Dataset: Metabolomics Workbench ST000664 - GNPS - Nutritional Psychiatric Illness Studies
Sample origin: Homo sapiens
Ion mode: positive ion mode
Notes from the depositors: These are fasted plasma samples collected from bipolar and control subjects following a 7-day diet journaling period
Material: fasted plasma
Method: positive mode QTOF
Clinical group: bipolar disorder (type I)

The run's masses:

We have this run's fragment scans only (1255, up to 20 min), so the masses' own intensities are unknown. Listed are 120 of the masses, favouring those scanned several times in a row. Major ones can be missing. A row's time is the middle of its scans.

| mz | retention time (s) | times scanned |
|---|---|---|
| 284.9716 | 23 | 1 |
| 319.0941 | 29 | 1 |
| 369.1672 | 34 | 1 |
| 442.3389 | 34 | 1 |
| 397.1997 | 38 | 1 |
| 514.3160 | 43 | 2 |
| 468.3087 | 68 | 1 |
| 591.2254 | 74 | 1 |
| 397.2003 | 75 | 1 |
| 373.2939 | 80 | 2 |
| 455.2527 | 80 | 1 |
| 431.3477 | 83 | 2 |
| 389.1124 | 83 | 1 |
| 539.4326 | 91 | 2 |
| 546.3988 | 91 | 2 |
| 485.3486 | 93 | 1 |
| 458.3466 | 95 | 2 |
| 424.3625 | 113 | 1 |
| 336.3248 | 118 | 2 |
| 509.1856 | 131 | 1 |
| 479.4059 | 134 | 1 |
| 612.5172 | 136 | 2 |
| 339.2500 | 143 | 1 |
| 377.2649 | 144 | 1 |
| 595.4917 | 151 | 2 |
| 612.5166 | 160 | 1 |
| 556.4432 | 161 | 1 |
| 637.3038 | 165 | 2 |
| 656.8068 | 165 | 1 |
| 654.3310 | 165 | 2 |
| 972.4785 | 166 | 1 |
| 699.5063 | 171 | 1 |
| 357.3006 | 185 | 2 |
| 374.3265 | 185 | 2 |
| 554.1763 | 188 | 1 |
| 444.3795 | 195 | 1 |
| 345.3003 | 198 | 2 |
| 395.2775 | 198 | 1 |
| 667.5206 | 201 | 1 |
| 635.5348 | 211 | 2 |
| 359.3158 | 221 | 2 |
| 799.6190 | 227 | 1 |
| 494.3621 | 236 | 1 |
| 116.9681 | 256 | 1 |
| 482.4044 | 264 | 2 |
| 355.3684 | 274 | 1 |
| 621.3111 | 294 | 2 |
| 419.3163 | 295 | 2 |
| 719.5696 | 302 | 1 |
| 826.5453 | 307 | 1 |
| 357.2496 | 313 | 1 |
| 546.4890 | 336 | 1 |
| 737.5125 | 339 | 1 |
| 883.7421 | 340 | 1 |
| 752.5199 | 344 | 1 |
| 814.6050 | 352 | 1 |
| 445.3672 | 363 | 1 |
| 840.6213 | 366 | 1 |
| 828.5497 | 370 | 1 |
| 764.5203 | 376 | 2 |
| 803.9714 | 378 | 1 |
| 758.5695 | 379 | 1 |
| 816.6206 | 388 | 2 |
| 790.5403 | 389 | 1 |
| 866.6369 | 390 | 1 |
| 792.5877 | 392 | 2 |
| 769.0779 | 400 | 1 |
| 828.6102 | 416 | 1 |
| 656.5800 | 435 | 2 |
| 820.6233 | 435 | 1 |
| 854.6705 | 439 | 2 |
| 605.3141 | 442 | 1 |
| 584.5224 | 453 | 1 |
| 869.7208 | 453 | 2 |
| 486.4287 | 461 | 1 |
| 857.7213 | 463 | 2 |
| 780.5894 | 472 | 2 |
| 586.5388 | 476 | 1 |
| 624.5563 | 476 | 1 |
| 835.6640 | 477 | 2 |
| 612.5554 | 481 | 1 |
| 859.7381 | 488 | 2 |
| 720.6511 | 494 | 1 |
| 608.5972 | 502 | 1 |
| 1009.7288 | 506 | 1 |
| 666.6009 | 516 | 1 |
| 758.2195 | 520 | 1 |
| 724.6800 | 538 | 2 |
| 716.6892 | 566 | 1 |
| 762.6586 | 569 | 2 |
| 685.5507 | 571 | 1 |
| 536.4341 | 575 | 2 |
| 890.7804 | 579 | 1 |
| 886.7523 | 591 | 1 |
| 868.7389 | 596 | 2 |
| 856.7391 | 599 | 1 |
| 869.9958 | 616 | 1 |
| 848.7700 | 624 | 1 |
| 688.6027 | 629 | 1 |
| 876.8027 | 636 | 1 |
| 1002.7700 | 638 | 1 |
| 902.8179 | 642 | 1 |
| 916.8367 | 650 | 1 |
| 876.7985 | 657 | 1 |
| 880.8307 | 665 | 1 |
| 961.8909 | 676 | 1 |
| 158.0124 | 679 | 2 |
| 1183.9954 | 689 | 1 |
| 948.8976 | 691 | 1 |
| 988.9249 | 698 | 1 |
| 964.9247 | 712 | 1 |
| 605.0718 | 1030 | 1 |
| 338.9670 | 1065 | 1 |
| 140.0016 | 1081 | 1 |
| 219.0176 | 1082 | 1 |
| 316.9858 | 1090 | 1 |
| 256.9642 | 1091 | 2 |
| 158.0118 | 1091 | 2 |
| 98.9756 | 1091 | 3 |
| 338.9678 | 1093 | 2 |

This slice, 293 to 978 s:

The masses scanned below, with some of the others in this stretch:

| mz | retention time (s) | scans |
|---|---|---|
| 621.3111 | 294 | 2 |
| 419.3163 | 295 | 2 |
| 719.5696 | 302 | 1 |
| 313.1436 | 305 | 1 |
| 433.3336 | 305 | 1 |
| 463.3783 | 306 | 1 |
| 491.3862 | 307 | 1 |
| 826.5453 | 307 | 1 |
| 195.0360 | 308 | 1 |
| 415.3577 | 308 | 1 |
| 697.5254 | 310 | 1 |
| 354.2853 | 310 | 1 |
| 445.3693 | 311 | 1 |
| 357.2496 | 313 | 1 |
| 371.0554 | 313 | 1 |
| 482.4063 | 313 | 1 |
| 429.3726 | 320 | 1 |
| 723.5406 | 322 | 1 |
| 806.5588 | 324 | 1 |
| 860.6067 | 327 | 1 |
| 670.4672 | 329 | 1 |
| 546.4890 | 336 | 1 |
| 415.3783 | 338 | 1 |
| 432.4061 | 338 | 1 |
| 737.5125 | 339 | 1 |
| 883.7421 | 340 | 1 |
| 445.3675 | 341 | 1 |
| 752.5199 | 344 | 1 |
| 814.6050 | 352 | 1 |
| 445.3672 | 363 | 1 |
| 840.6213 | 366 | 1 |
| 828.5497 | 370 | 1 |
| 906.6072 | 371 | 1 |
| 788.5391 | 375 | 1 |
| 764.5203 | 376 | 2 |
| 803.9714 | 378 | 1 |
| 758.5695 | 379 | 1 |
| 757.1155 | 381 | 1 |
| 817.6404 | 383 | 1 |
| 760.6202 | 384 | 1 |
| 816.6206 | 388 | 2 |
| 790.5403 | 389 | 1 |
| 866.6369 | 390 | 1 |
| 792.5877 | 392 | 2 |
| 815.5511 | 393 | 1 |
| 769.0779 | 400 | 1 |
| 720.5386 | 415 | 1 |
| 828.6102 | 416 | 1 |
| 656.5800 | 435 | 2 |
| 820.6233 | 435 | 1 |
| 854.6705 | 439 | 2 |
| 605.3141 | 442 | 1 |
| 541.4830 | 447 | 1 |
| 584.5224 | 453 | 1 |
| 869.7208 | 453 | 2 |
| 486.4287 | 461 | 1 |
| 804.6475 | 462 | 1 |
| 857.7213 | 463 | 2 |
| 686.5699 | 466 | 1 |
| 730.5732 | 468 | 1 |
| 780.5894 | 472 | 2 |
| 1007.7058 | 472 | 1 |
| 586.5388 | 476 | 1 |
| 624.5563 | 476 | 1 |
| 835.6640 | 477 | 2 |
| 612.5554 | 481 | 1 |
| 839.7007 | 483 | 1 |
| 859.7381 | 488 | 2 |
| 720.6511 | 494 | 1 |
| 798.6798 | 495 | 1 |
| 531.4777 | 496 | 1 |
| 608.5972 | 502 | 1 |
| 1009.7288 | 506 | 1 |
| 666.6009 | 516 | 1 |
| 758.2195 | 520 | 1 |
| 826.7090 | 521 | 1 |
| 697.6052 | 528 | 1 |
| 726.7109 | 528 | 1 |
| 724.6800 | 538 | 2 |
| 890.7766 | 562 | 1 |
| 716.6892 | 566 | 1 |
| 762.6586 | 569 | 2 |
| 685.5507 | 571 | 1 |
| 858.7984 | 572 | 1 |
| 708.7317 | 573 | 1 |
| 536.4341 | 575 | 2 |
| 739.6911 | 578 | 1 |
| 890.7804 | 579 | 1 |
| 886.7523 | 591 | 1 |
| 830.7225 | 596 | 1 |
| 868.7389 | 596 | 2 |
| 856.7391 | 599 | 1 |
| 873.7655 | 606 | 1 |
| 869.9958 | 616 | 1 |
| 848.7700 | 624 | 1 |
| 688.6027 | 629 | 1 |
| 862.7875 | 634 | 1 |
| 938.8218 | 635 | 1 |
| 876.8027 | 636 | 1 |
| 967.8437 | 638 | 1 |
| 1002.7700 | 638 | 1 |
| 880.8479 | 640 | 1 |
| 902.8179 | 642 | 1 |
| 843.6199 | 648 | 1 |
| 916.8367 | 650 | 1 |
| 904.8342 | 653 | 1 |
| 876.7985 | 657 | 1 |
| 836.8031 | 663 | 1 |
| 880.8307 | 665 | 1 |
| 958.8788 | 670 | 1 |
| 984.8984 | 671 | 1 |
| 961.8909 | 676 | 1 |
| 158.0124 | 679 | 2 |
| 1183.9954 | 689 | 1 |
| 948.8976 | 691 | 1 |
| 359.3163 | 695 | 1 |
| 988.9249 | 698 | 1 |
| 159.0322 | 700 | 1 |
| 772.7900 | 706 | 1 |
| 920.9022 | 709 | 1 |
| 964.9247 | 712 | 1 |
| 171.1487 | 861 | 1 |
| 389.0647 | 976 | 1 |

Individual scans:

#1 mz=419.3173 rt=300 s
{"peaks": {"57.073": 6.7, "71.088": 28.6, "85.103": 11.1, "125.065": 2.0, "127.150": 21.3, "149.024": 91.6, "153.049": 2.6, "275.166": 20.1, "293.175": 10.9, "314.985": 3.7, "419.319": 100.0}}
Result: Likely formula C26H42O4 ([M+H]+, ion C26H43O4+). A better scan would help confirm this. Confidence 0.79.
Annotated peaks:
149.024 C8H5O3+
275.166 C17H23O3+
293.175 C17H25O4+
419.319 C26H43O4+ (precursor)
Possible structures for C26H42O4 [M+H]+ (probability):
Diisononyl phthalate, CC(C)CCCCCCOC(=O)c1ccccc1C(=O)OCCCCCCC(C)C: 9%
bis(4,5-dimethylheptyl) benzene-1,2-dicarboxylate, CCC(C)C(C)CCCOC(=O)c1ccccc1C(=O)OCCCC(C)C(C)CC: 4%
bis(4,6-dimethylheptyl) benzene-1,2-dicarboxylate, CC(C)CC(C)CCCOC(=O)c1ccccc1C(=O)OCCCC(C)CC(C)C: 3%
Octyl decyl phthalate, CCCCCCCCCCOC(=O)c1ccccc1C(=O)OCCCCCCCC: 3%
something else: 81%

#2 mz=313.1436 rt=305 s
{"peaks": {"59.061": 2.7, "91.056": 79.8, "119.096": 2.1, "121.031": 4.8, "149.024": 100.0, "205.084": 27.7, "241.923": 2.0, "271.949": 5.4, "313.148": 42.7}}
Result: [M+H]+ of C19H20O4; probably Benzyl butyl phthalate, CCCCOC(=O)c1ccccc1C(=O)OCc1ccccc1 or a near isomer. Confidence 0.81. Likely class: Benzene and substituted derivatives.
Annotated peaks:
91.056 C7H7+
149.024 C8H5O3+
Possible structures for C19H20O4 [M+H]+ (probability):
Benzyl butyl phthalate, CCCCOC(=O)c1ccccc1C(=O)OCc1ccccc1: 45%
something else: 55%

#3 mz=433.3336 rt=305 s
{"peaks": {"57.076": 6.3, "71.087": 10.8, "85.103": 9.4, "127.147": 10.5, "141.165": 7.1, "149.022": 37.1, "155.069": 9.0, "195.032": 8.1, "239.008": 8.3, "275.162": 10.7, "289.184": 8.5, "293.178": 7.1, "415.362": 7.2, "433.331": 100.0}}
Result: The ion is C27H45O4+. A better scan would help confirm this.

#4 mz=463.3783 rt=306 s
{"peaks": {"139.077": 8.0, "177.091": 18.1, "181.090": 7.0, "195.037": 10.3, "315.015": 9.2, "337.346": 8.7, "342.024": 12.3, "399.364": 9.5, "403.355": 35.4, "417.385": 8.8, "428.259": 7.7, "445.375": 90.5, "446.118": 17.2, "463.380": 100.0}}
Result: Likely formula C29H50O4 ([M+H]+, ion C29H51O4+).

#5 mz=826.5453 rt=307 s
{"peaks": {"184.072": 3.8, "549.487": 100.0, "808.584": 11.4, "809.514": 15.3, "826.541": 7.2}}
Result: Lipid PI 32:1 (C41H77O13P, [M+NH4]+); chains and positions are not fixed. Confidence 0.99.
Annotated peaks:
549.487 C35H65O4+
809.514 C41H78O13P+ (loss of NH3)
826.541 C41H81NO13P+ (precursor)

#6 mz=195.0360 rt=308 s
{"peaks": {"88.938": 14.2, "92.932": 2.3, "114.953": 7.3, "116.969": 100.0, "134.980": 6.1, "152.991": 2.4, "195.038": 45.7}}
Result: Likely inorganic or metal-containing ion. Confidence 0.80.

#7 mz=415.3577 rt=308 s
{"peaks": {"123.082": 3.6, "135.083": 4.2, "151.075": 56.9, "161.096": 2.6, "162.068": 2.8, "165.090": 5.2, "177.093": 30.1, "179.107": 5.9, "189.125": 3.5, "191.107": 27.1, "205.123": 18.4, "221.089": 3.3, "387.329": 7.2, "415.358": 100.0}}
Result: The ion is C28H47O2+. Confidence 0.99.
Annotated peaks:
123.082 C8H11O+
151.075 C9H11O2+
161.096 C11H13O+
177.093 C11H13O2+
179.107 C11H15O2+
191.107 C12H15O2+
205.123 C13H17O2+
387.329 C26H43O2+ (loss of C2H4)
415.358 C28H47O2+ (precursor)
Possible structures for C28H46O2 [M+H]+ (probability):
CC(C)=CCCC(C)CCCC(C)CCCC1(C)CCc2cc(O)c(C)c(C)c2O1: 15%
CC(C)=CCCC(C)CCCC(C)CCCC1(C)CCc2c(C)c(O)cc(C)c2O1: 7%
something else: 78%

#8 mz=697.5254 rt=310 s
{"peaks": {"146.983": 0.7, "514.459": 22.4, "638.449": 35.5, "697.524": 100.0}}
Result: The ion is C37H75N2NaO6P+.

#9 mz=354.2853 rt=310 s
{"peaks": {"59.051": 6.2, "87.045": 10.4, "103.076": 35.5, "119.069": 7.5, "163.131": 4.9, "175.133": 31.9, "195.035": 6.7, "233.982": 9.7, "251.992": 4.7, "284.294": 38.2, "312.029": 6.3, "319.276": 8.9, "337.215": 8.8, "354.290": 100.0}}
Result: Best ion formula, uncertain: C17H40NO6+. A better scan would help confirm this.

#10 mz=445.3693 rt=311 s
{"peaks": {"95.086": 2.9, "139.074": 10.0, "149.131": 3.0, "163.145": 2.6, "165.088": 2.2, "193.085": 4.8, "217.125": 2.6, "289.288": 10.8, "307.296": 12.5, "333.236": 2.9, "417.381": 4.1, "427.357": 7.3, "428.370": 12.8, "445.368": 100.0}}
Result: Best ion formula, uncertain: C29H49O3+. A better scan would help confirm this.

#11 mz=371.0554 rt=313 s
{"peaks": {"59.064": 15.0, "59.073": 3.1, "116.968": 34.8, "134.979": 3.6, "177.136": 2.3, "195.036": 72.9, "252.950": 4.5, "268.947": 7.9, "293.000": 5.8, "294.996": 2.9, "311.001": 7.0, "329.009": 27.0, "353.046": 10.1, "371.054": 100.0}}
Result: Likely metal adduct ion. A better scan would help confirm this. Confidence 0.72.

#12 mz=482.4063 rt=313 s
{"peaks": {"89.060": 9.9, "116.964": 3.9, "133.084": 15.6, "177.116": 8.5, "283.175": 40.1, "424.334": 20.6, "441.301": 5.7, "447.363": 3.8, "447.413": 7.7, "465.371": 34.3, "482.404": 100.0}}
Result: The ion is C25H56NO7+. A better scan would help confirm this.

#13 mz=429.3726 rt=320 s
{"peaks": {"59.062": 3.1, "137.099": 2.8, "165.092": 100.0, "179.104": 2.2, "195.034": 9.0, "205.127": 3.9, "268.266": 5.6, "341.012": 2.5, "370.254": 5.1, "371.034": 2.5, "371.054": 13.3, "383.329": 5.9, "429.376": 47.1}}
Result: Best ion formula, uncertain: C29H49O2+. A better scan would help confirm this. Confidence 0.76.
Annotated peaks:
165.092 C10H13O2+
429.376 C29H49O2+ (precursor)

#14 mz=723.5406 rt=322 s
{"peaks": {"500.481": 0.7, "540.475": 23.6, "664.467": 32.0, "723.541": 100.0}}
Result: A weak lead: SM 34:2;O2, C39H77N2O6P, [M+Na]+. Confidence 0.55.
Annotated peaks:
664.467 C36H68NNaO6P+ (loss of C3H9N)
723.541 C39H77N2NaO6P+ (precursor)

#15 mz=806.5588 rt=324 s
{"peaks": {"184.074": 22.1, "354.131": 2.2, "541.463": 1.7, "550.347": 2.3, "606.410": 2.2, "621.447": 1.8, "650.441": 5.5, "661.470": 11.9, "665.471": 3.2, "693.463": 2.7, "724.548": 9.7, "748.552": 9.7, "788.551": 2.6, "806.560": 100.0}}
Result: Best ion formula, uncertain: C42H81NO11P+. Confidence 0.51.
Annotated peaks:
184.074 C5H15NO4P+
650.441 C33H65NO9P+
724.548 C38H79NO9P+ (loss of C4H2O2)
748.552 C40H79NO9P+ (loss of C2H2O2)
788.551 C42H79NO10P+ (loss of H2O)
806.560 C42H81NO11P+ (precursor)

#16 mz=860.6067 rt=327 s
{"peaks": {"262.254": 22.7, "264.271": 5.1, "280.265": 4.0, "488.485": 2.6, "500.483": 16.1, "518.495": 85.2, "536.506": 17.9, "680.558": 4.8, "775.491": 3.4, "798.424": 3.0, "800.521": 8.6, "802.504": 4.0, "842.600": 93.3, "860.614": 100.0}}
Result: A weak lead: Hex2Cer 34:2;O2, C46H85NO13, [M+H]+. Confidence 0.82.
Annotated peaks:
262.254 C18H32N+
264.271 C18H34N+
280.265 C18H34NO+
500.483 C34H62NO+
518.495 C34H64NO2+
536.506 C34H66NO3+
842.600 C46H84NO12+ (loss of H2O)
860.614 C46H86NO13+ (precursor)

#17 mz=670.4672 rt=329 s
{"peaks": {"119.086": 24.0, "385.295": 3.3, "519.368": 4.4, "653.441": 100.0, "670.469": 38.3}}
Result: Likely formula C40H60O7 ([M+NH4]+, ion C40H64NO7+). Confidence 0.79.
Annotated peaks:
119.086 C9H11+
519.368 C31H51O6+
653.441 C40H61O7+ (loss of NH3)
670.469 C40H64NO7+ (precursor)

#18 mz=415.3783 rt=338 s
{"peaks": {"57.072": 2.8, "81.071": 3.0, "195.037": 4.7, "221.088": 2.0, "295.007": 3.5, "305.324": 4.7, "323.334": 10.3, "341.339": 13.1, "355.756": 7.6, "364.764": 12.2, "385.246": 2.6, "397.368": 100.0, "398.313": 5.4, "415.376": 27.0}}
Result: The ion is C25H51O4+. This ion alone may not settle the call. Confidence 0.96.
Annotated peaks:
397.368 C25H49O3+ (loss of H2O)
415.376 C25H51O4+ (precursor)

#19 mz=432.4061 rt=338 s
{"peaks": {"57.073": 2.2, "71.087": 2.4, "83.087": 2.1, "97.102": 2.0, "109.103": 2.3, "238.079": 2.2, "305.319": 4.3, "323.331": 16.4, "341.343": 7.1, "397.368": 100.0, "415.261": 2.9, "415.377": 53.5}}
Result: A weak lead: MG 22:0, C25H50O4, [M+NH4]+. Confidence 0.66.
Annotated peaks:
323.331 C22H43O+
341.343 C22H45O2+ (loss of C3H9NO2)
397.368 C25H49O3+ (loss of H2O + NH3)
415.377 C25H51O4+ (loss of NH3)

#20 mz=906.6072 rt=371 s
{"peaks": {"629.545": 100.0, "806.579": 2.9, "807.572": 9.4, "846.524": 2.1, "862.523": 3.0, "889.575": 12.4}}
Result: Likely formula C47H85O13P ([M+NH4]+, ion C47H89NO13P+). Confidence 0.99. Likely class: Glycerophospholipids.

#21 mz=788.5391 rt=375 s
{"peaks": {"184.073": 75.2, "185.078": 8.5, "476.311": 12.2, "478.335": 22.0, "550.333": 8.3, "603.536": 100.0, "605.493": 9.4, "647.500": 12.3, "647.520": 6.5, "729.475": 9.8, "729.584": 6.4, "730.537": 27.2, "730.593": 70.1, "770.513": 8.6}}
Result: Precursor ion composition C42H79NO10P+; no structure assigned.
Annotated peaks:
184.073 C5H15NO4P+
603.536 C39H71O4+
647.500 C36H72O7P+
647.520 C40H72O4P+
729.475 C39H70O10P+ (loss of C3H9N)
730.537 C40H77NO8P+ (loss of C2H2O2)

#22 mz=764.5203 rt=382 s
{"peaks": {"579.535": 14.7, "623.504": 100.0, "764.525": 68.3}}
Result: The ion is C43H75NO8P+. Confidence 0.98. Likely class: Glycerophospholipids.
Annotated peaks:
579.535 C37H71O4+
623.504 C41H67O4+
764.525 C43H75NO8P+ (precursor)

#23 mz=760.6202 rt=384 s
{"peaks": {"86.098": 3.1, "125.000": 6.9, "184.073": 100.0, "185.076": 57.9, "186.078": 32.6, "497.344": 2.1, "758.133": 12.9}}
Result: [M+H]+ of PC O-35:1, C43H86NO7P (rule-based lipid annotation).
Annotated peaks:
125.000 C2H6O4P+
184.073 C5H15NO4P+

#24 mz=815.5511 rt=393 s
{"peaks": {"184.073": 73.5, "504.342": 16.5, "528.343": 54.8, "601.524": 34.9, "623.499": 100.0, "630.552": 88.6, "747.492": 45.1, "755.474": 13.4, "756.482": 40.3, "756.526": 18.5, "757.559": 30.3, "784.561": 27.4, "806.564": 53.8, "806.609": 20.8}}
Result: Losses from the precursor: C3H9N to 756.482, C5H8 to 747.492. No confident formula. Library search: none.

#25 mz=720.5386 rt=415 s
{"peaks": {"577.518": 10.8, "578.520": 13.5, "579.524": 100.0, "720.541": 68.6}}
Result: A weak lead: PC 31:1, C39H76NO8P, [M+H]+. What was isolated is the M+2 isotope of that ion. Confidence 0.62.

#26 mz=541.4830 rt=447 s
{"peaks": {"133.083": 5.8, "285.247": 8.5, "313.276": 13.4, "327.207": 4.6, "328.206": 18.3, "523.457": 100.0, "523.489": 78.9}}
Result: Best ion formula, uncertain: C33H65O5+. This ion alone may not settle the call. Much of the strong signal is not assigned to this ion.

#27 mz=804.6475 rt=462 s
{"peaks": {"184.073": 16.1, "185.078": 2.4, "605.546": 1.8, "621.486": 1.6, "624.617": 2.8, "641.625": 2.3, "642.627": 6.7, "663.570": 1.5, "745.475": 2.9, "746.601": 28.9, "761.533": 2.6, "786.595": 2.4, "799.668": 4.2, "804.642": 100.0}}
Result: Fragments are those of a phosphatidylcholine. Mass fits PC 37:0, C45H90NO8P, as [M+H]+.
Annotated peaks:
184.073 C5H15NO4P+
621.486 C34H70O7P+
641.625 C44H81O2+
663.570 C38H80O6P+
804.642 C45H91NO8P+ (precursor)

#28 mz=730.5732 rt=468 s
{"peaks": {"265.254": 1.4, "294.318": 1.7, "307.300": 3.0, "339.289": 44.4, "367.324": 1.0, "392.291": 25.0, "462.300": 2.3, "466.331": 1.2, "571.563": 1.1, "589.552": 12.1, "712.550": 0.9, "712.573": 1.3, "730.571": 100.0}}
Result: The ion is C41H81NO7P+. Confidence 1.00. Likely class: Glycerophospholipids.
Annotated peaks:
307.300 C21H39O+
339.289 C21H39O3+
392.291 C24H40O4+•
462.300 C23H45NO6P+
730.571 C41H81NO7P+ (precursor)

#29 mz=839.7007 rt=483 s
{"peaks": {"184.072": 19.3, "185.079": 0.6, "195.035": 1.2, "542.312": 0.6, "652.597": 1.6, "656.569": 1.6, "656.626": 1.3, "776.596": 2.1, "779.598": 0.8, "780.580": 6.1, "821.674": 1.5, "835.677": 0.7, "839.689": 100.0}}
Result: Level 3: SM 44:3;O2 | C49H95N2O6P | [M+H]+. Only the total of carbons and double bonds is known.

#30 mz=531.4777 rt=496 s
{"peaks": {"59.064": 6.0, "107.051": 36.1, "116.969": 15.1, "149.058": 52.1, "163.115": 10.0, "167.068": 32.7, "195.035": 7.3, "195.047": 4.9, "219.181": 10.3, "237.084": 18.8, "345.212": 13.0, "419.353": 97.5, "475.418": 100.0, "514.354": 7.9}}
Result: The ion is C35H63O3+. This ion alone may not settle the call. Confidence 0.94.
Annotated peaks:
419.353 C27H47O3+
475.418 C31H55O3+ (loss of C4H8)

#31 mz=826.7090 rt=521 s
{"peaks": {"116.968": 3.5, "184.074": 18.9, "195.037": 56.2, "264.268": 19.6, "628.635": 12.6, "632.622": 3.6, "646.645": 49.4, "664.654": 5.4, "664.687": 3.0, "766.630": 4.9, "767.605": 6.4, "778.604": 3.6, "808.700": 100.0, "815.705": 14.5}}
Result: Likely formula C49H95NO8 ([M+H]+, ion C49H96NO8+). Confidence 0.92.
Annotated peaks:
264.268 C18H34N+
646.645 C47H82+•
808.700 C49H94NO7+ (loss of H2O)

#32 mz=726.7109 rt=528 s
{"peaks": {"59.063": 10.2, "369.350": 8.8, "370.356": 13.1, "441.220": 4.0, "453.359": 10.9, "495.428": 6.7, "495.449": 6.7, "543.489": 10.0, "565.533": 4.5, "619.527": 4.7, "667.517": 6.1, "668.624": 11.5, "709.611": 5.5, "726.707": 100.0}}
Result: Precursor ion composition C49H92NO2+; no structure assigned.

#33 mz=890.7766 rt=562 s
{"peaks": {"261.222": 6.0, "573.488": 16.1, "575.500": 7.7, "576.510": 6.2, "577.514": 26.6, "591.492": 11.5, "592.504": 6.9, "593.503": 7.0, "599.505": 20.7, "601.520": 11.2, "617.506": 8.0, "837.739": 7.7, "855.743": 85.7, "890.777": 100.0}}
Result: Likely formula C55H100O7 ([M+NH4]+, ion C55H104NO7+). Confidence 0.99. Likely class: Glycerolipids.
Annotated peaks:
261.222 C18H29O+
573.488 C37H65O4+
601.520 C39H69O4+
837.739 C55H97O5+ (loss of 2 H2O + NH3)
855.743 C55H99O6+ (loss of H2O + NH3)
890.777 C55H104NO7+ (precursor)

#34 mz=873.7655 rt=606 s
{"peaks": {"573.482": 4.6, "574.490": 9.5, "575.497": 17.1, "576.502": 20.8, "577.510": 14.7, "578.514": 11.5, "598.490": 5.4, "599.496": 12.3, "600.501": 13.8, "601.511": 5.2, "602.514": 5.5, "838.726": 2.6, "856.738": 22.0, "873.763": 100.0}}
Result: Best ion formula, uncertain: C54H101N2O6+. This ion alone may not settle the call. Confidence 0.69.
Annotated peaks:
573.482 C32H65N2O6+
575.497 C32H67N2O6+
576.502 C36H66NO4+
577.510 C36H67NO4+•
578.514 C36H68NO4+
599.496 C38H65NO4+•
600.501 C38H66NO4+
601.511 C38H67NO4+•
602.514 C38H68NO4+
838.726 C54H96NO5+ (loss of H2O + NH3)
856.738 C54H98NO6+ (loss of NH3)
873.763 C54H101N2O6+ (precursor)

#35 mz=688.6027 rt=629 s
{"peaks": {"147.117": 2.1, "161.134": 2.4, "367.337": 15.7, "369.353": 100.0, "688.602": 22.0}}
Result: [M+NH4]+ of CE 20:5, C47H74O2 (rule-based lipid annotation).
Annotated peaks:
367.337 C27H43+
369.353 C27H45+
688.602 C47H78NO2+ (precursor)

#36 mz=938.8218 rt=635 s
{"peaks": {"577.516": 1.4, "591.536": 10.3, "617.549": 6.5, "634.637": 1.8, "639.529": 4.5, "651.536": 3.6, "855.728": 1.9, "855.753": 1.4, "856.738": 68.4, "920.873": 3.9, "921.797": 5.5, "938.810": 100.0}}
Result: The ion is C60H108NO6+. Confidence 0.99. Likely class: Glycerolipids.
Annotated peaks:
591.536 C38H71O4+
617.549 C40H73O4+
651.536 C43H71O4+
856.738 C54H98NO6+ (loss of C6H10)
921.797 C60H105O6+ (loss of NH3)
938.810 C60H108NO6+ (precursor)

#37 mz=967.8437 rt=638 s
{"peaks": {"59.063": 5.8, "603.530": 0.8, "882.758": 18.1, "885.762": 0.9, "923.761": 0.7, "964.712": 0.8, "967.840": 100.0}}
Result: The ion is C61H111N2O6+. This ion alone may not settle the call. Confidence 0.97.
Annotated peaks:
603.530 C34H71N2O6+
882.758 C56H100NO6+ (loss of C5H11N)
885.762 C55H101N2O6+ (loss of C6H10)
967.840 C61H111N2O6+ (precursor)

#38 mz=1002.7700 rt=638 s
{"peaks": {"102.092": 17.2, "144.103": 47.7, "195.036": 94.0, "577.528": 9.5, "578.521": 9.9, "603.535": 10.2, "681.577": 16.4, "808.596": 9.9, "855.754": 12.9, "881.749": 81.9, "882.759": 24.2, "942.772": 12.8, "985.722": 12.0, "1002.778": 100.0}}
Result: Small ions: 144.103 C7H14NO2+, 102.092 C5H12NO+. No confident formula. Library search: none.

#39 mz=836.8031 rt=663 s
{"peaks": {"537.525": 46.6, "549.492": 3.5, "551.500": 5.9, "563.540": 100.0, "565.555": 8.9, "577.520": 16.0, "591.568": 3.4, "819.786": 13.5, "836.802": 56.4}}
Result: C53H102O5, seen as [M+NH4]+: TG O-50:1. Class: ether triacylglycerol.
Annotated peaks:
537.525 C35H69O3+
563.540 C37H71O3+
565.555 C37H73O3+
819.786 C53H103O5+ (loss of NH3)
836.802 C53H106NO5+ (precursor)

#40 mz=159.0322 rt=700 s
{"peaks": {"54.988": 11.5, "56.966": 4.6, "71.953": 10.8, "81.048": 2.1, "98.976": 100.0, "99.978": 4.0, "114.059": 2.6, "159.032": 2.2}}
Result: Likely inorganic or metal-containing ion. Confidence 0.80.

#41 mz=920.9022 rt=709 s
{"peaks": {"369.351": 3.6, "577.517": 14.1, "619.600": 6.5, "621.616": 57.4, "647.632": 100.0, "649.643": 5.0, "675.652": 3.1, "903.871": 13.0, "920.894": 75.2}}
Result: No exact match. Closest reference: TG O-58:2 ([M+NH4]+ 946.9161), shifted by -26.0157 (-C2H2). Likely C59H114O5, observed as [M+NH4]+. Probably C2H2 fewer; the site is not known. The formula is firmer than the structure.
Annotated peaks:
619.600 C41H79O3+
647.632 C43H83O3+
903.871 C59H115O5+ (loss of NH3)
920.894 C59H118NO5+ (precursor)

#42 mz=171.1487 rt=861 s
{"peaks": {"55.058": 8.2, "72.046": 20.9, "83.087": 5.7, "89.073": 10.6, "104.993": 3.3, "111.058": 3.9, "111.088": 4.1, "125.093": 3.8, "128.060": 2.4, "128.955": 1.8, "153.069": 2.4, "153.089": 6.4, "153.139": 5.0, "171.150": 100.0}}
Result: [M+H]+ of C9H18N2O; a weak lead is 3-Cyclohexyl-1,1-dimethylurea, CN(C)C(=O)NC1CCCCC1 or something close to it.

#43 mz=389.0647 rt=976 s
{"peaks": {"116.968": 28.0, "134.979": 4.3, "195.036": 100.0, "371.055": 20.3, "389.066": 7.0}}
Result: The ion at 195.036 would be the monomer if this is a proton-bound dimer. Losses from the precursor: H2O to 371.055. No confident formula. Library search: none.

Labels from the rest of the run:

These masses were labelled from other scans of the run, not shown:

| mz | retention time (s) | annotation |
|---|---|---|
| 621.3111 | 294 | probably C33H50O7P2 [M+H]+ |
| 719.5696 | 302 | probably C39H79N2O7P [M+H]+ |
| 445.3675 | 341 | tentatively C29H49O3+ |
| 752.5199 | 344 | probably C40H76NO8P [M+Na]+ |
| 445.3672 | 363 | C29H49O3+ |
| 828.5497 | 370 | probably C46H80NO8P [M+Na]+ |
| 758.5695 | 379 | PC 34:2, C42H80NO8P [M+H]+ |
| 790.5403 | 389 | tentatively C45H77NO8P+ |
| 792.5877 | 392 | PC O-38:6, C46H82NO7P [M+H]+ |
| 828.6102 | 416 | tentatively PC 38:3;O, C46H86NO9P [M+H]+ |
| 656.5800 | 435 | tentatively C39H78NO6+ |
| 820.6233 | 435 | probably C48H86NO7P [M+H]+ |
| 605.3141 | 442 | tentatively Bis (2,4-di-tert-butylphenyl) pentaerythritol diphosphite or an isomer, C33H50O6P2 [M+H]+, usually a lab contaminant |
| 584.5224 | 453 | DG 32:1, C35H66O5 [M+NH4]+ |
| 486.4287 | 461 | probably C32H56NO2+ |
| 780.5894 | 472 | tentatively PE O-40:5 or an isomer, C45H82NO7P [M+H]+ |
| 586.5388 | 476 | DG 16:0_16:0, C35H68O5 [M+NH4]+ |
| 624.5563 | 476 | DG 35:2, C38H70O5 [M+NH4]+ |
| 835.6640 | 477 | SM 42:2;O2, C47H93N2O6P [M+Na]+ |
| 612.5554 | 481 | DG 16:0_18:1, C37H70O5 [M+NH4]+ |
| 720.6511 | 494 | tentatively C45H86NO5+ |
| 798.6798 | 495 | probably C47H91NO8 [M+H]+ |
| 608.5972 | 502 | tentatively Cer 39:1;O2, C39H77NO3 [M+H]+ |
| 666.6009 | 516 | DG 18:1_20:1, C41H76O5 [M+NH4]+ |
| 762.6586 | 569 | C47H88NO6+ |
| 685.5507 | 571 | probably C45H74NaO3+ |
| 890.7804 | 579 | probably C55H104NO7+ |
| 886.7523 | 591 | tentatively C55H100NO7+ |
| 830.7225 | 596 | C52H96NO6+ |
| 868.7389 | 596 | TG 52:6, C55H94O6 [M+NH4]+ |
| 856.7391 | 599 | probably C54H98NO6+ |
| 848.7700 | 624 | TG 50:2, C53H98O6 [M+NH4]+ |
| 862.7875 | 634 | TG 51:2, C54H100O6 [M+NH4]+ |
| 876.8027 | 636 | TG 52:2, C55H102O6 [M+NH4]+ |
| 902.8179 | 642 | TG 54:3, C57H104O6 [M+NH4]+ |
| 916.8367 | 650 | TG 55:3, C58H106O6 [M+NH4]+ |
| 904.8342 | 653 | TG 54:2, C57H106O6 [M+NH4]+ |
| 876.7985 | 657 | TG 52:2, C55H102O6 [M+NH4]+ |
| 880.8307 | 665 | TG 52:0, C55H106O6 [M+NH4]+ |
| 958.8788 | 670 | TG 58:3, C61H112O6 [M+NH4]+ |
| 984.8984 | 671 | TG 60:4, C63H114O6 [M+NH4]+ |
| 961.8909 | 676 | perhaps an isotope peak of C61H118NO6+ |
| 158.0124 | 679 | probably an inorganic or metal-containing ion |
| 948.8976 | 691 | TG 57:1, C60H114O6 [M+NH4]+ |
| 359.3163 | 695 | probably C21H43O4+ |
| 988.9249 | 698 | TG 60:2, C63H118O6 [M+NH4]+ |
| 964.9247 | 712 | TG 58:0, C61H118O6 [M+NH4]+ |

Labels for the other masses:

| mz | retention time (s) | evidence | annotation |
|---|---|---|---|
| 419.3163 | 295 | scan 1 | probably C26H42O4 [M+H]+ |
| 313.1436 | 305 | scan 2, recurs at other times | likely Benzyl butyl phthalate or an isomer, C19H20O4 [M+H]+, usually a lab contaminant (perhaps background, or a peak's tail) |
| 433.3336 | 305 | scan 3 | probably C27H45O4+ |
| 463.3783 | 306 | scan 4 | probably C29H50O4 [M+H]+ |
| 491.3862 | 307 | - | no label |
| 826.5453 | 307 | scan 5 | PI 32:1, C41H77O13P [M+NH4]+ |
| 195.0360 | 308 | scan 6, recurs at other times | probably an inorganic or metal-containing ion (perhaps background, or a peak's tail) |
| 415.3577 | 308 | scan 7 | C28H47O2+ |
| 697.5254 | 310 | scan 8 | probably C37H75N2NaO6P+ |
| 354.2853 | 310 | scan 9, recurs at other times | tentatively C17H40NO6+ (perhaps background, or a peak's tail) |
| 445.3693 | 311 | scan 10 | tentatively C29H49O3+ |
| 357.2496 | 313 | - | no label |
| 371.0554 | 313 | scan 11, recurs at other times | probably a metal adduct ion (perhaps background, or a peak's tail) |
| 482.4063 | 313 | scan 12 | probably C25H56NO7+ |
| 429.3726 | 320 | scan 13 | tentatively C29H49O2+ |
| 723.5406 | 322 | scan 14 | tentatively SM 34:2;O2, C39H77N2O6P [M+Na]+ |
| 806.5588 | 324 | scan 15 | tentatively C42H81NO11P+ |
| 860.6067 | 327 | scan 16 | tentatively Hex2Cer 34:2;O2, C46H85NO13 [M+H]+ |
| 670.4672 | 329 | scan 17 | probably C40H60O7 [M+NH4]+ |
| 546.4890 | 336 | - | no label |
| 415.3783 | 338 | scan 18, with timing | probably [M+H]+ of the molecule that gives 432.4061 (tentatively MG 22:0) |
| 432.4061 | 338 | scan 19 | tentatively MG 22:0, C25H50O4 [M+NH4]+ |
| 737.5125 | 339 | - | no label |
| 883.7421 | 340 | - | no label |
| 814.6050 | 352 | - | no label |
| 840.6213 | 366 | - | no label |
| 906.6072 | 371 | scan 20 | probably C47H85O13P [M+NH4]+ |
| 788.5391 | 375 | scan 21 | C42H79NO10P+ |
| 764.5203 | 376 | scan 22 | C43H75NO8P+ |
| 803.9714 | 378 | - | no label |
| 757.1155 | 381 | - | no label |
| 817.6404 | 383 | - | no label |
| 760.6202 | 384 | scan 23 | PC O-35:1, C43H86NO7P [M+H]+ |
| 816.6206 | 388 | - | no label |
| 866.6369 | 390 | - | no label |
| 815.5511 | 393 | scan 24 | no label |
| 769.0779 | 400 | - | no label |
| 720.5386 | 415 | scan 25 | perhaps an isotope peak of C39H77NO8P+ |
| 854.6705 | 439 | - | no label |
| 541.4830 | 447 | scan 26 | tentatively C33H65O5+ (the spectrum may be mixed) |
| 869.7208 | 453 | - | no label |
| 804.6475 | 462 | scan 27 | PC 37:0, C45H90NO8P [M+H]+ |
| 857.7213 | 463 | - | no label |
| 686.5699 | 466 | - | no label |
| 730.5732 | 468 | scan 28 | C41H81NO7P+ |
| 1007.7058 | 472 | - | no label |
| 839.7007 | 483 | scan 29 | SM 44:3;O2, C49H95N2O6P [M+H]+ |
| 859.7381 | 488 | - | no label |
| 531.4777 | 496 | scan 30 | probably C35H63O3+ |
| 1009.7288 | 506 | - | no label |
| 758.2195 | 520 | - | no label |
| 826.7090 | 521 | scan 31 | probably C49H95NO8 [M+H]+ |
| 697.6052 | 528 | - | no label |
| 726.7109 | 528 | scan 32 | C49H92NO2+ |
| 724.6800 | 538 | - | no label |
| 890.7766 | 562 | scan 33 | probably C55H100O7 [M+NH4]+ |
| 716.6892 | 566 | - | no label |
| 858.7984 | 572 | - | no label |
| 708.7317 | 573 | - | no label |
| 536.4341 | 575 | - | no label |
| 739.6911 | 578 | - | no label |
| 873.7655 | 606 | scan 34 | tentatively C54H101N2O6+ |
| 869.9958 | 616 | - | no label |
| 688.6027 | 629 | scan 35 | CE 20:5, C47H74O2 [M+NH4]+ |
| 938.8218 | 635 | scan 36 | C60H108NO6+ |
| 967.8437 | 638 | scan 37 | probably C61H111N2O6+ |
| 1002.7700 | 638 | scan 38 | no label |
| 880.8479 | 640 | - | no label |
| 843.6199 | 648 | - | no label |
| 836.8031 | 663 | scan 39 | putatively TG O-50:1, C53H102O5 [M+NH4]+ |
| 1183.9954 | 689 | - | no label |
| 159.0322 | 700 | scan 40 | probably an inorganic or metal-containing ion |
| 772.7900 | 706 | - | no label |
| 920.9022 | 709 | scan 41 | probably C59H114O5 [M+NH4]+ |
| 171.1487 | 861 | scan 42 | tentatively 3-Cyclohexyl-1,1-dimethylurea or an isomer, C9H18N2O [M+H]+ |
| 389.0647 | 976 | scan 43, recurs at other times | no label (perhaps background, or a peak's tail) |

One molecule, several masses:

- At 338 s, 2 masses probably come from one molecule, tentatively MG 22:0 (C25H50O4): 432.4061 [M+NH4]+ and 415.3783 [M+H]+.